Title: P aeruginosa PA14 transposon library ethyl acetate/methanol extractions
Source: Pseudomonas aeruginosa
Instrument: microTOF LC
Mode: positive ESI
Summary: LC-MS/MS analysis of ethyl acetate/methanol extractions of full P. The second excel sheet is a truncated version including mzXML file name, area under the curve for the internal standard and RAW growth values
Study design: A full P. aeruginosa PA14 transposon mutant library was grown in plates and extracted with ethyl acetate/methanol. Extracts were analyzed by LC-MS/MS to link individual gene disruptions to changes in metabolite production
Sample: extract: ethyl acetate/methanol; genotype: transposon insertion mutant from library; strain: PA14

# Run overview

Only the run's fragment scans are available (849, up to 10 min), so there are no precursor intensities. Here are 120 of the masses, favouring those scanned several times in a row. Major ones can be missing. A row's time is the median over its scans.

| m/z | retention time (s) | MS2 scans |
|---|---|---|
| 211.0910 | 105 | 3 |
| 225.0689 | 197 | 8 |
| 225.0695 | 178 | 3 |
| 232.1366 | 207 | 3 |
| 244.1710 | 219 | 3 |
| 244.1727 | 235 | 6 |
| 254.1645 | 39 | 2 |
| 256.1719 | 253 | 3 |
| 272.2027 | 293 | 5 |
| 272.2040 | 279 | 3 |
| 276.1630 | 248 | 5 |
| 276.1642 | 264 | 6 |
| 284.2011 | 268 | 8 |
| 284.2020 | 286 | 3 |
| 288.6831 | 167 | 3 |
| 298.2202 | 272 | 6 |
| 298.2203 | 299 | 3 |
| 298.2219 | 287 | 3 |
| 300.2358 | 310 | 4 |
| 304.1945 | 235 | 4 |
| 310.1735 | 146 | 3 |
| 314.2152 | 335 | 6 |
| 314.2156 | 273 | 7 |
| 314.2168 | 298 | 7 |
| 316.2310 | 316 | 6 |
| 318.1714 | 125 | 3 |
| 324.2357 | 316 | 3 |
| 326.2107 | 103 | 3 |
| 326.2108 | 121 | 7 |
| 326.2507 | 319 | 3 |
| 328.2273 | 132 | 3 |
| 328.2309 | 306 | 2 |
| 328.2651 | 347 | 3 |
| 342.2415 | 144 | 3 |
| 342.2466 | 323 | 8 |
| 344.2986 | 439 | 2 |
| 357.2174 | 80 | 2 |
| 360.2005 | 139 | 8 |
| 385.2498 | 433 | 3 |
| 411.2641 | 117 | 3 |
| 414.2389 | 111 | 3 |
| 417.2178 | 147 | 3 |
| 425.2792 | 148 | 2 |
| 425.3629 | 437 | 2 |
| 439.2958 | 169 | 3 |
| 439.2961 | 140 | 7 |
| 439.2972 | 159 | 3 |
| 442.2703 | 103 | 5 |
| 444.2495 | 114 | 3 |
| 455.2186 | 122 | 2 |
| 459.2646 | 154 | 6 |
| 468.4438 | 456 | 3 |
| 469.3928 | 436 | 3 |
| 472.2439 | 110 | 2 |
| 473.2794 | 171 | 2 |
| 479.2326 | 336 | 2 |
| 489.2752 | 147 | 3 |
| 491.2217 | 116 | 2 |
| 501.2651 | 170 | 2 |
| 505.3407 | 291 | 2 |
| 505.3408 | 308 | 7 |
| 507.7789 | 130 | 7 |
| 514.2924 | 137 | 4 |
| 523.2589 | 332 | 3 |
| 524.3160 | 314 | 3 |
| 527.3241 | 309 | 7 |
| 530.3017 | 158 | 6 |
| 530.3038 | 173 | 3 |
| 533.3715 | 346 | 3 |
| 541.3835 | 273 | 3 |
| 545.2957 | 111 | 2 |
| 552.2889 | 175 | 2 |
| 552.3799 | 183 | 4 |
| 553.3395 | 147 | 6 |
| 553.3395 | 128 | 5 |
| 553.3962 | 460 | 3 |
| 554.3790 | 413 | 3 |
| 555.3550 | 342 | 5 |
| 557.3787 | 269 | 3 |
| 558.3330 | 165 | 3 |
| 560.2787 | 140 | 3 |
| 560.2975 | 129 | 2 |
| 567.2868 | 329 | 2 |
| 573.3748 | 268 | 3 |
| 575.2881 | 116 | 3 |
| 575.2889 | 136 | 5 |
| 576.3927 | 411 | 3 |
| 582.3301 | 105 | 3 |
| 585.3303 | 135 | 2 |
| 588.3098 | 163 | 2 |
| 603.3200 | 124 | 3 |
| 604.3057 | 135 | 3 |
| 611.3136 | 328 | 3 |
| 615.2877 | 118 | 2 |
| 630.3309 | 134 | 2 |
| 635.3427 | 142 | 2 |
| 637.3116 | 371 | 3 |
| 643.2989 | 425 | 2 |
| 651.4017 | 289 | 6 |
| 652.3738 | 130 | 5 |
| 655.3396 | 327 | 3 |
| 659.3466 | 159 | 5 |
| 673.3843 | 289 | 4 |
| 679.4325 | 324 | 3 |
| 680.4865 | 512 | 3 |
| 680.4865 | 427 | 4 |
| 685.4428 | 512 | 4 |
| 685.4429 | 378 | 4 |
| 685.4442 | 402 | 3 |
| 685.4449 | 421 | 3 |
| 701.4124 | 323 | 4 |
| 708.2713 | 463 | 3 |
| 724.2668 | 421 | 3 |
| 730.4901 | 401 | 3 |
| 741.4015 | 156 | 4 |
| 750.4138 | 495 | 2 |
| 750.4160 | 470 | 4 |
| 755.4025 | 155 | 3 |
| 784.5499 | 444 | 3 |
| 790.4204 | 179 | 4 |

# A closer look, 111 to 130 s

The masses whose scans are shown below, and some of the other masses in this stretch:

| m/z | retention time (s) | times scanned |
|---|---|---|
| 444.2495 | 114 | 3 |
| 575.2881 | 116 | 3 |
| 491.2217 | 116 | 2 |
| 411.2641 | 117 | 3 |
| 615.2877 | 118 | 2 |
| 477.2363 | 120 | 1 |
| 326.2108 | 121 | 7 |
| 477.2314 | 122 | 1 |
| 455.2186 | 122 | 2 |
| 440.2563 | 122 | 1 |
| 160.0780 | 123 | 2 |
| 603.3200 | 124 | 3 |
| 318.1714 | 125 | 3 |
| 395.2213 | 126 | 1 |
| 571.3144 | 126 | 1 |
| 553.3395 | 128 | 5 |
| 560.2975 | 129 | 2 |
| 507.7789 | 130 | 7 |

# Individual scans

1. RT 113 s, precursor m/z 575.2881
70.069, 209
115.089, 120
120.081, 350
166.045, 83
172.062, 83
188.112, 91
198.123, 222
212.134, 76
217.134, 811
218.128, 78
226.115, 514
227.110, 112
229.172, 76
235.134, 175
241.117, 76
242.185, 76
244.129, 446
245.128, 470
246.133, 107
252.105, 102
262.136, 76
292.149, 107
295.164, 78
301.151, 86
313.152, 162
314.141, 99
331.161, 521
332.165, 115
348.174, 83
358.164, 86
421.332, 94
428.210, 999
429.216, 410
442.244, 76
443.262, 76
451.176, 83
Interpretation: [M+H]+ of C27H38N6O8; a weak lead is NC(=O)CCC(NC(=O)C1CCCN1C(=O)C1CCCN1C(=O)C(N)Cc1ccccc1)C(=O)NC(CO)C(=O)O or something close to it. Likely class: Polypeptides. A better scan would help confirm this.
Fragment ions: m/z 292.149 C11H22N3O6+ | m/z 262.136 C17H16N3+ | m/z 252.105 C16H14NO2+ | m/z 245.128 C14H17N2O2+ | m/z 244.129 C10H18N3O4+ | m/z 242.185 C12H24N3O2+ | m/z 235.134 C14H19O3+ | m/z 229.172 C15H21N2+ | m/z 226.115 C5H16N5O5+ | m/z 218.128 C12H16N3O+ | m/z 217.134 C13H17N2O+ | m/z 212.134 C5H18N5O4+ | m/z 198.123 C9H16N3O2+ | m/z 166.045 C3H8N3O5+ | m/z 120.081 C8H10N+

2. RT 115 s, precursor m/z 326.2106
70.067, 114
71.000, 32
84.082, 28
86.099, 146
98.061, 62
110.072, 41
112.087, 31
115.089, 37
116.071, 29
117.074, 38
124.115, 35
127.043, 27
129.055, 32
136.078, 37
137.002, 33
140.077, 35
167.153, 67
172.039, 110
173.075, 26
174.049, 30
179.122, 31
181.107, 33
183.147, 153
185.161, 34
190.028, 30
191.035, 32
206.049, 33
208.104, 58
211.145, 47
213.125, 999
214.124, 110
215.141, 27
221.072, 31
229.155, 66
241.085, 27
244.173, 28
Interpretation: [M+H]+ of C16H27N3O4; a weak lead is Ile-Pro-Pro, CCC(C)C(N)C(=O)N1CCCC1C(=O)N1CCCC1C(=O)O or something close to it. Likely class: Polypeptides.
Structure candidates for C16H27N3O4 [M+H]+, most likely first: 0.31 Ile-Pro-Pro, CCC(C)C(N)C(=O)N1CCCC1C(=O)N1CCCC1C(=O)O | 0.26 Leu-Pro-Pro, CC(C)CC(N)C(=O)N1CCCC1C(=O)N1CCCC1C(=O)O | 0.43 other
Fragment ions: m/z 229.155 C11H21N2O3+ loss of C5H7NO | m/z 214.124 C14H16NO+ | m/z 213.125 C10H17N2O3+ loss of C6H11NO | m/z 211.145 C11H19N2O2+ loss of C5H9NO2 | m/z 172.039 C10H6NO2+ | m/z 167.153 C10H19N2+ loss of C6H9NO4 | m/z 110.072 C5H8N3+ | m/z 98.061 C5H8NO+

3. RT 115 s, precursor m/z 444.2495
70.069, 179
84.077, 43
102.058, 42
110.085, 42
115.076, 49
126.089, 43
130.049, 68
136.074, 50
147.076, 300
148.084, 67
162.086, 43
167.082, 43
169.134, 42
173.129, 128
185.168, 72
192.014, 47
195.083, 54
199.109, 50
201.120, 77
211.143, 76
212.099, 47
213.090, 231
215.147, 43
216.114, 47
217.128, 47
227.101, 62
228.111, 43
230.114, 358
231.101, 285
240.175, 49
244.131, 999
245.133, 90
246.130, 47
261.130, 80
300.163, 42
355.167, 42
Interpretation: Ion C19H34N5O7+, likely [M+H]+ of C19H33N5O7; structure open. A better scan would help confirm this.
Structure candidates for C19H33N5O7 [M+H]+, most likely first: 0.06 CC(C)C(NC(=O)C(N)C(C)O)C(=O)N1CCCC1C(=O)NC(CCC(N)=O)C(=O)O (in silico) | 0.04 CCC(C)C(NC(=O)C(N)CO)C(=O)N1CCCC1C(=O)NC(CCC(N)=O)C(=O)O (in silico) | 0.90 other
Fragment ions: m/z 261.130 C12H21O6+ loss of C7H13N5O | m/z 240.175 C17H22N+ | m/z 231.101 C14H15O3+ | m/z 230.114 C9H16N3O4+ | m/z 227.101 C10H15N2O4+ | m/z 217.128 C8H17N4O3+ | m/z 216.114 C12H14N3O+ | m/z 213.090 C14H13O2+ | m/z 211.143 C11H19N2O2+ | m/z 199.109 C9H15N2O3+ | m/z 195.083 C14H11O+ | m/z 173.129 C8H17N2O2+ | m/z 169.134 C9H17N2O+ | m/z 167.082 C8H11N2O2+ | m/z 162.086 C5H12N3O3+ | m/z 147.076 C5H11N2O3+ | m/z 130.049 C5H8NO3+ | m/z 115.076 C6H11O2+

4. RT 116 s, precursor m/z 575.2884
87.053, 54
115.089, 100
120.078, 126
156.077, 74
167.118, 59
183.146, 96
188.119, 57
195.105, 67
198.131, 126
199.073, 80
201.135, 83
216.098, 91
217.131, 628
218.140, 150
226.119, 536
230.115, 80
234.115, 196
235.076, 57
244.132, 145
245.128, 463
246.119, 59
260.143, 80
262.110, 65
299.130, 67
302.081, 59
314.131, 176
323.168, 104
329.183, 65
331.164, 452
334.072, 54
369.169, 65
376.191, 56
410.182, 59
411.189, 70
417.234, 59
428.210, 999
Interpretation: [M+H]+ of C27H38N6O8; a weak lead is NC(=O)CCC(NC(=O)C1CCCN1C(=O)C1CCCN1C(=O)C(N)Cc1ccccc1)C(=O)NC(CO)C(=O)O or something close to it. Likely class: Polypeptides. A better scan would help confirm this.
Fragment ions: m/z 302.081 C19H12NO3+ | m/z 260.143 C19H18N+ | m/z 246.119 C8H16N5O4+ | m/z 245.128 C14H17N2O2+ | m/z 244.132 C15H18NO2+ | m/z 230.115 C9H16N3O4+ | m/z 226.119 C10H16N3O3+ | m/z 216.098 C8H14N3O4+ | m/z 201.135 C8H17N4O2+ | m/z 188.119 C11H14N3+ | m/z 167.118 C9H15N2O+ | m/z 156.077 C6H10N3O2+

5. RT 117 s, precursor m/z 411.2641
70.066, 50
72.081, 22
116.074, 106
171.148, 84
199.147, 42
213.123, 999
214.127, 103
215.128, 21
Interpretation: Likely CC(C)C(N)C(=O)NC(C(=O)N1CCCC1C(=O)N1CCCC1C(=O)O)C(C)C or a close isomer (C20H34N4O5, [M+H]+). Likely class: Polypeptides.
Fragment ions: m/z 213.123 C10H17N2O3+ loss of C10H18N2O2 | m/z 199.147 C15H19+ | m/z 171.148 C9H19N2O+ | m/z 70.066 C4H8N+

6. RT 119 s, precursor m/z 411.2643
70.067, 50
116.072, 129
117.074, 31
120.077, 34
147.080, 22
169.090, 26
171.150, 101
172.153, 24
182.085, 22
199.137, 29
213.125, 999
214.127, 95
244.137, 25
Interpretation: [M+H]+ of C20H34N4O5; a weak lead is CC(C)C(N)C(=O)NC(C(=O)N1CCCC1C(=O)N1CCCC1C(=O)O)C(C)C or something close to it. Likely class: Polypeptides.
Fragment ions: m/z 171.150 C9H19N2O+ | m/z 116.072 C5H10NO2+ | m/z 70.067 C4H8N+

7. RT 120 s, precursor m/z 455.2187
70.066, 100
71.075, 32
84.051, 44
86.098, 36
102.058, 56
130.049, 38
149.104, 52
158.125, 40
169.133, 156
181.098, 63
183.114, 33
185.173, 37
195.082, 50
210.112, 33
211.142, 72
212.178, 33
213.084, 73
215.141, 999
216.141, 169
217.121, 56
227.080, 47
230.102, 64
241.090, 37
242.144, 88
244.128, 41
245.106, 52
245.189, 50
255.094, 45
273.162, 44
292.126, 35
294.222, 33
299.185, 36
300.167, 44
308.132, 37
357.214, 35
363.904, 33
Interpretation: Ion C20H31N4O8+, likely [M+H]+ of C20H30N4O8; structure open. A better scan would help confirm this.
Structure candidates for C20H30N4O8 [M+H]+, most likely first: 0.13 CC(C)C(NC(=O)C1CCCN1C(=O)C(CCC(=O)O)NC(=O)C1CCC(=O)N1)C(=O)O (in silico) | 0.87 other
Fragment ions: m/z 300.167 C11H26NO8+ loss of C9H5N3 | m/z 273.162 C16H21N2O2+ loss of C4H10N2O6 | m/z 255.094 C6H15N4O7+ | m/z 245.189 C17H25O+ | m/z 244.128 C10H18N3O4+ | m/z 230.102 C10H16NO5+ | m/z 217.121 C14H17O2+ | m/z 216.141 C14H18NO+ | m/z 213.084 C4H13N4O6+ | m/z 195.082 C14H11O+ | m/z 181.098 C9H13N2O2+ | m/z 169.133 C9H17N2O+ | m/z 70.066 C4H8N+

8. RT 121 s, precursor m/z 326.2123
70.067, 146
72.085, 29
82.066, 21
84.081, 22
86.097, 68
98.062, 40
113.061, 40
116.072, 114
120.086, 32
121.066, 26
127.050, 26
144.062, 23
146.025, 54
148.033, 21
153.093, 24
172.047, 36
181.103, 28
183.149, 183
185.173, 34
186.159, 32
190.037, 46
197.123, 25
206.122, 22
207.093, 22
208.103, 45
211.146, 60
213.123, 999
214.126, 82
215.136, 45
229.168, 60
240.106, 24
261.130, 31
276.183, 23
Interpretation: Ion formula probably C21H28NO2+. A better scan would help confirm this. Much of the strong signal is not assigned to this ion.

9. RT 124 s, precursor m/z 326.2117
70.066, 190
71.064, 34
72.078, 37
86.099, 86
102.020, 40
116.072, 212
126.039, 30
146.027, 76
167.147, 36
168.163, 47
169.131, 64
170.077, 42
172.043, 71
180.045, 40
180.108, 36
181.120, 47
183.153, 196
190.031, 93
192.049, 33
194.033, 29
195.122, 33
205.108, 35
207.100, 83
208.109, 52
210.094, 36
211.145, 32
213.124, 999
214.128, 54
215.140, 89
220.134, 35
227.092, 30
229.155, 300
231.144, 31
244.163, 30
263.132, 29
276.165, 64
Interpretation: Ion C16H28N3O4+, likely [M+H]+ of C16H27N3O4; structure open. A better scan would help confirm this.
Structure candidates for C16H27N3O4 [M+H]+, most likely first: 0.22 Ile-Pro-Pro, CCC(C)C(N)C(=O)N1CCCC1C(=O)N1CCCC1C(=O)O | 0.21 Leu-Pro-Pro, CC(C)CC(N)C(=O)N1CCCC1C(=O)N1CCCC1C(=O)O | 0.57 other
Fragment ions: m/z 229.155 C11H21N2O3+ loss of C5H7NO | m/z 215.140 C10H19N2O3+ loss of C6H9NO | m/z 213.124 C10H17N2O3+ loss of C6H11NO | m/z 208.109 C10H14N3O2+ loss of C6H14O2 | m/z 181.120 C6H17N2O4+ loss of C10H11N | m/z 116.072 C5H10NO2+ | m/z 70.066 C4H8N+

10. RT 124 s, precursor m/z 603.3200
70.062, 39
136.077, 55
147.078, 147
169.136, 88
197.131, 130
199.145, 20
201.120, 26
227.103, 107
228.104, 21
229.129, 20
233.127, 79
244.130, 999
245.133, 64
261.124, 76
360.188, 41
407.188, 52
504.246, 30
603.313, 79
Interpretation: Likely CC(C)C(N)C(=O)N1CCCC1C(=O)NC(Cc1ccc(O)cc1)C(=O)N1CCCC1C(=O)NC(CCC(N)=O)C(=O)O or a close isomer (C29H42N6O8, [M+H]+). Likely class: Polypeptides.
Fragment ions: m/z 603.313 precursor | m/z 261.124 C14H17N2O3+ | m/z 233.127 C13H17N2O2+ | m/z 197.131 C15H17+ | m/z 147.078 C5H11N2O3+ | m/z 136.077 C8H10NO+

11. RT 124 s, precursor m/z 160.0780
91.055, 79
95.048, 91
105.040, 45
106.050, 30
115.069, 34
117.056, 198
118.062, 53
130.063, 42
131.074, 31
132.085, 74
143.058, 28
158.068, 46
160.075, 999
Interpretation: Ion formula probably C10H10NO+. A better scan would help confirm this.
Structure candidates for C10H9NO [M+H]+, most likely first: 0.24 Hydroxymethylquinoline, Cc1cc(O)c2ccccc2n1 | 0.07 1-methyl-2-quinolinone, Cn1c(=O)ccc2ccccc21 | 0.05 Echinopsine, Cn1ccc(=O)c2ccccc21 | 0.64 other
Fragment ions: m/z 160.075 precursor | m/z 130.063 C9H8N+ loss of CH2O | m/z 95.048 C6H7O+ loss of C4H3N | m/z 91.055 C7H7+ loss of C3H3NO

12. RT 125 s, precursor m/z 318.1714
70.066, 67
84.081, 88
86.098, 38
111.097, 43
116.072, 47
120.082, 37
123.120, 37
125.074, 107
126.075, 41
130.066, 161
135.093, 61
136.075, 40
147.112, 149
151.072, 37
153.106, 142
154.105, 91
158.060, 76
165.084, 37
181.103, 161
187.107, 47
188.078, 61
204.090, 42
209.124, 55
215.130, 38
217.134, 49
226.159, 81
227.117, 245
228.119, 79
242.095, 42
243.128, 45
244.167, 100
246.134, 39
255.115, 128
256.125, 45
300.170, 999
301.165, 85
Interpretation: Ion formula probably C18H24NO4+. A better scan would help confirm this. Much of the strong signal is not assigned to this ion.

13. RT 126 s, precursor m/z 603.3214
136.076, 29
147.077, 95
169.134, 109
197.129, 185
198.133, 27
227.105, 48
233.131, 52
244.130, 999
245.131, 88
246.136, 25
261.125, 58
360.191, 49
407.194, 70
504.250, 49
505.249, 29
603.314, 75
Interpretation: Likely CC(C)C(N)C(=O)N1CCCC1C(=O)NC(Cc1ccc(O)cc1)C(=O)N1CCCC1C(=O)NC(CCC(N)=O)C(=O)O or a close isomer (C29H42N6O8, [M+H]+). Likely class: Polypeptides.
Fragment ions: m/z 603.314 precursor | m/z 504.250 C24H34N5O7+ loss of C5H9NO | m/z 244.130 C10H18N3O4+ | m/z 197.129 C10H17N2O2+ | m/z 169.134 C9H17N2O+ | m/z 147.077 C5H11N2O3+

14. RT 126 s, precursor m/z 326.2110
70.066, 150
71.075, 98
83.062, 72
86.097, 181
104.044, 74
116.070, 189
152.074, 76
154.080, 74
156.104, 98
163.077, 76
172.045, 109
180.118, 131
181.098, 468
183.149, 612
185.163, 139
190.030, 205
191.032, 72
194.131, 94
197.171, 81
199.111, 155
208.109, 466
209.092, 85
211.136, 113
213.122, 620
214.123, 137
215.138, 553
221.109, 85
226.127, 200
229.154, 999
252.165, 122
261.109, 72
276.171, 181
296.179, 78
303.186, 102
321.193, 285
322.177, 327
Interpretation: Ion formula probably C16H28N3O4+. A better scan would help confirm this.
Structure candidates for C16H27N3O4 [M+H]+, most likely first: 0.24 Ile-Pro-Pro, CCC(C)C(N)C(=O)N1CCCC1C(=O)N1CCCC1C(=O)O | 0.19 Leu-Pro-Pro, CC(C)CC(N)C(=O)N1CCCC1C(=O)N1CCCC1C(=O)O | 0.57 other
Fragment ions: m/z 276.171 C15H22N3O2+ | m/z 229.154 C11H21N2O3+ loss of C5H7NO | m/z 215.138 C10H19N2O3+ loss of C6H9NO | m/z 213.122 C10H17N2O3+ loss of C6H11NO | m/z 209.092 C10H13N2O3+ loss of C6H15NO | m/z 208.109 C10H14N3O2+ loss of C6H14O2 | m/z 199.111 C14H15O+ | m/z 185.163 C10H21N2O+ loss of C6H7NO3 | m/z 183.149 C10H19N2O+ loss of C6H9NO3 | m/z 181.098 C9H13N2O2+ loss of C7H15NO2 | m/z 163.077 C10H11O2+ loss of C6H17N3O2 | m/z 116.070 C5H10NO2+ | m/z 86.097 C5H12N+ | m/z 83.062 C4H7N2+ | m/z 70.066 C4H8N+

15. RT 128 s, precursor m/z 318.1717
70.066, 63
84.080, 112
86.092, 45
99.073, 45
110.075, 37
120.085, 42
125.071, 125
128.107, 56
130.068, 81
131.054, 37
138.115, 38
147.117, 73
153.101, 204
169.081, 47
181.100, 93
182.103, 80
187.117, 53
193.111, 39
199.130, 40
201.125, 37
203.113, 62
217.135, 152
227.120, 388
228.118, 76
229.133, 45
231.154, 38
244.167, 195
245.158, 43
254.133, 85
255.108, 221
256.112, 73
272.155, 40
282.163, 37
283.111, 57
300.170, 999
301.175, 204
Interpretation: Ion formula probably C18H24NO4+. A better scan would help confirm this. Much of the strong signal is not assigned to this ion.

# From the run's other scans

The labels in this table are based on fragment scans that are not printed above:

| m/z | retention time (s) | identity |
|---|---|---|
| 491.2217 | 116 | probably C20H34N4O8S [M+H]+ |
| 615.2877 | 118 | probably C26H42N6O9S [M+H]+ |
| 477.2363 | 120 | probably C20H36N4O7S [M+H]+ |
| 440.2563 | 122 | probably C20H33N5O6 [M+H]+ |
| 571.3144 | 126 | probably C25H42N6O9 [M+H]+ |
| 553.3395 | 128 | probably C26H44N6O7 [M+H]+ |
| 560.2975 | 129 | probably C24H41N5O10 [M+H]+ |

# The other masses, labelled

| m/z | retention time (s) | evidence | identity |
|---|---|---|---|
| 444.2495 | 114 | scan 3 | probably C19H33N5O7 [M+H]+ |
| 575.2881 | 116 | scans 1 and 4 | tentatively NC(=O)CCC(NC(=O)C1CCCN1C(=O)C1CCCN1C(=O)C(N)Cc1ccccc1)C(=O)NC(CO)C(=O)O or an isomer, C27H38N6O8 [M+H]+ |
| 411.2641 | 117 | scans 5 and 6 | likely CC(C)C(N)C(=O)NC(C(=O)N1CCCC1C(=O)N1CCCC1C(=O)O)C(C)C or an isomer, C20H34N4O5 [M+H]+ |
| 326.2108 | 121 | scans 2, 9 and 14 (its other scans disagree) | tentatively Ile-Pro-Pro or an isomer, C16H27N3O4 [M+H]+ |
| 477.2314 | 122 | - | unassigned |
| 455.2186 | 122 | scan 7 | probably C20H30N4O8 [M+H]+ |
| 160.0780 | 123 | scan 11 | tentatively C10H10NO+ |
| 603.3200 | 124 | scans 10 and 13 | likely CC(C)C(N)C(=O)N1CCCC1C(=O)NC(Cc1ccc(O)cc1)C(=O)N1CCCC1C(=O)NC(CCC(N)=O)C(=O)O or an isomer, C29H42N6O8 [M+H]+ |
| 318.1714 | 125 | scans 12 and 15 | tentatively C18H24NO4+ (the spectrum may be mixed) |
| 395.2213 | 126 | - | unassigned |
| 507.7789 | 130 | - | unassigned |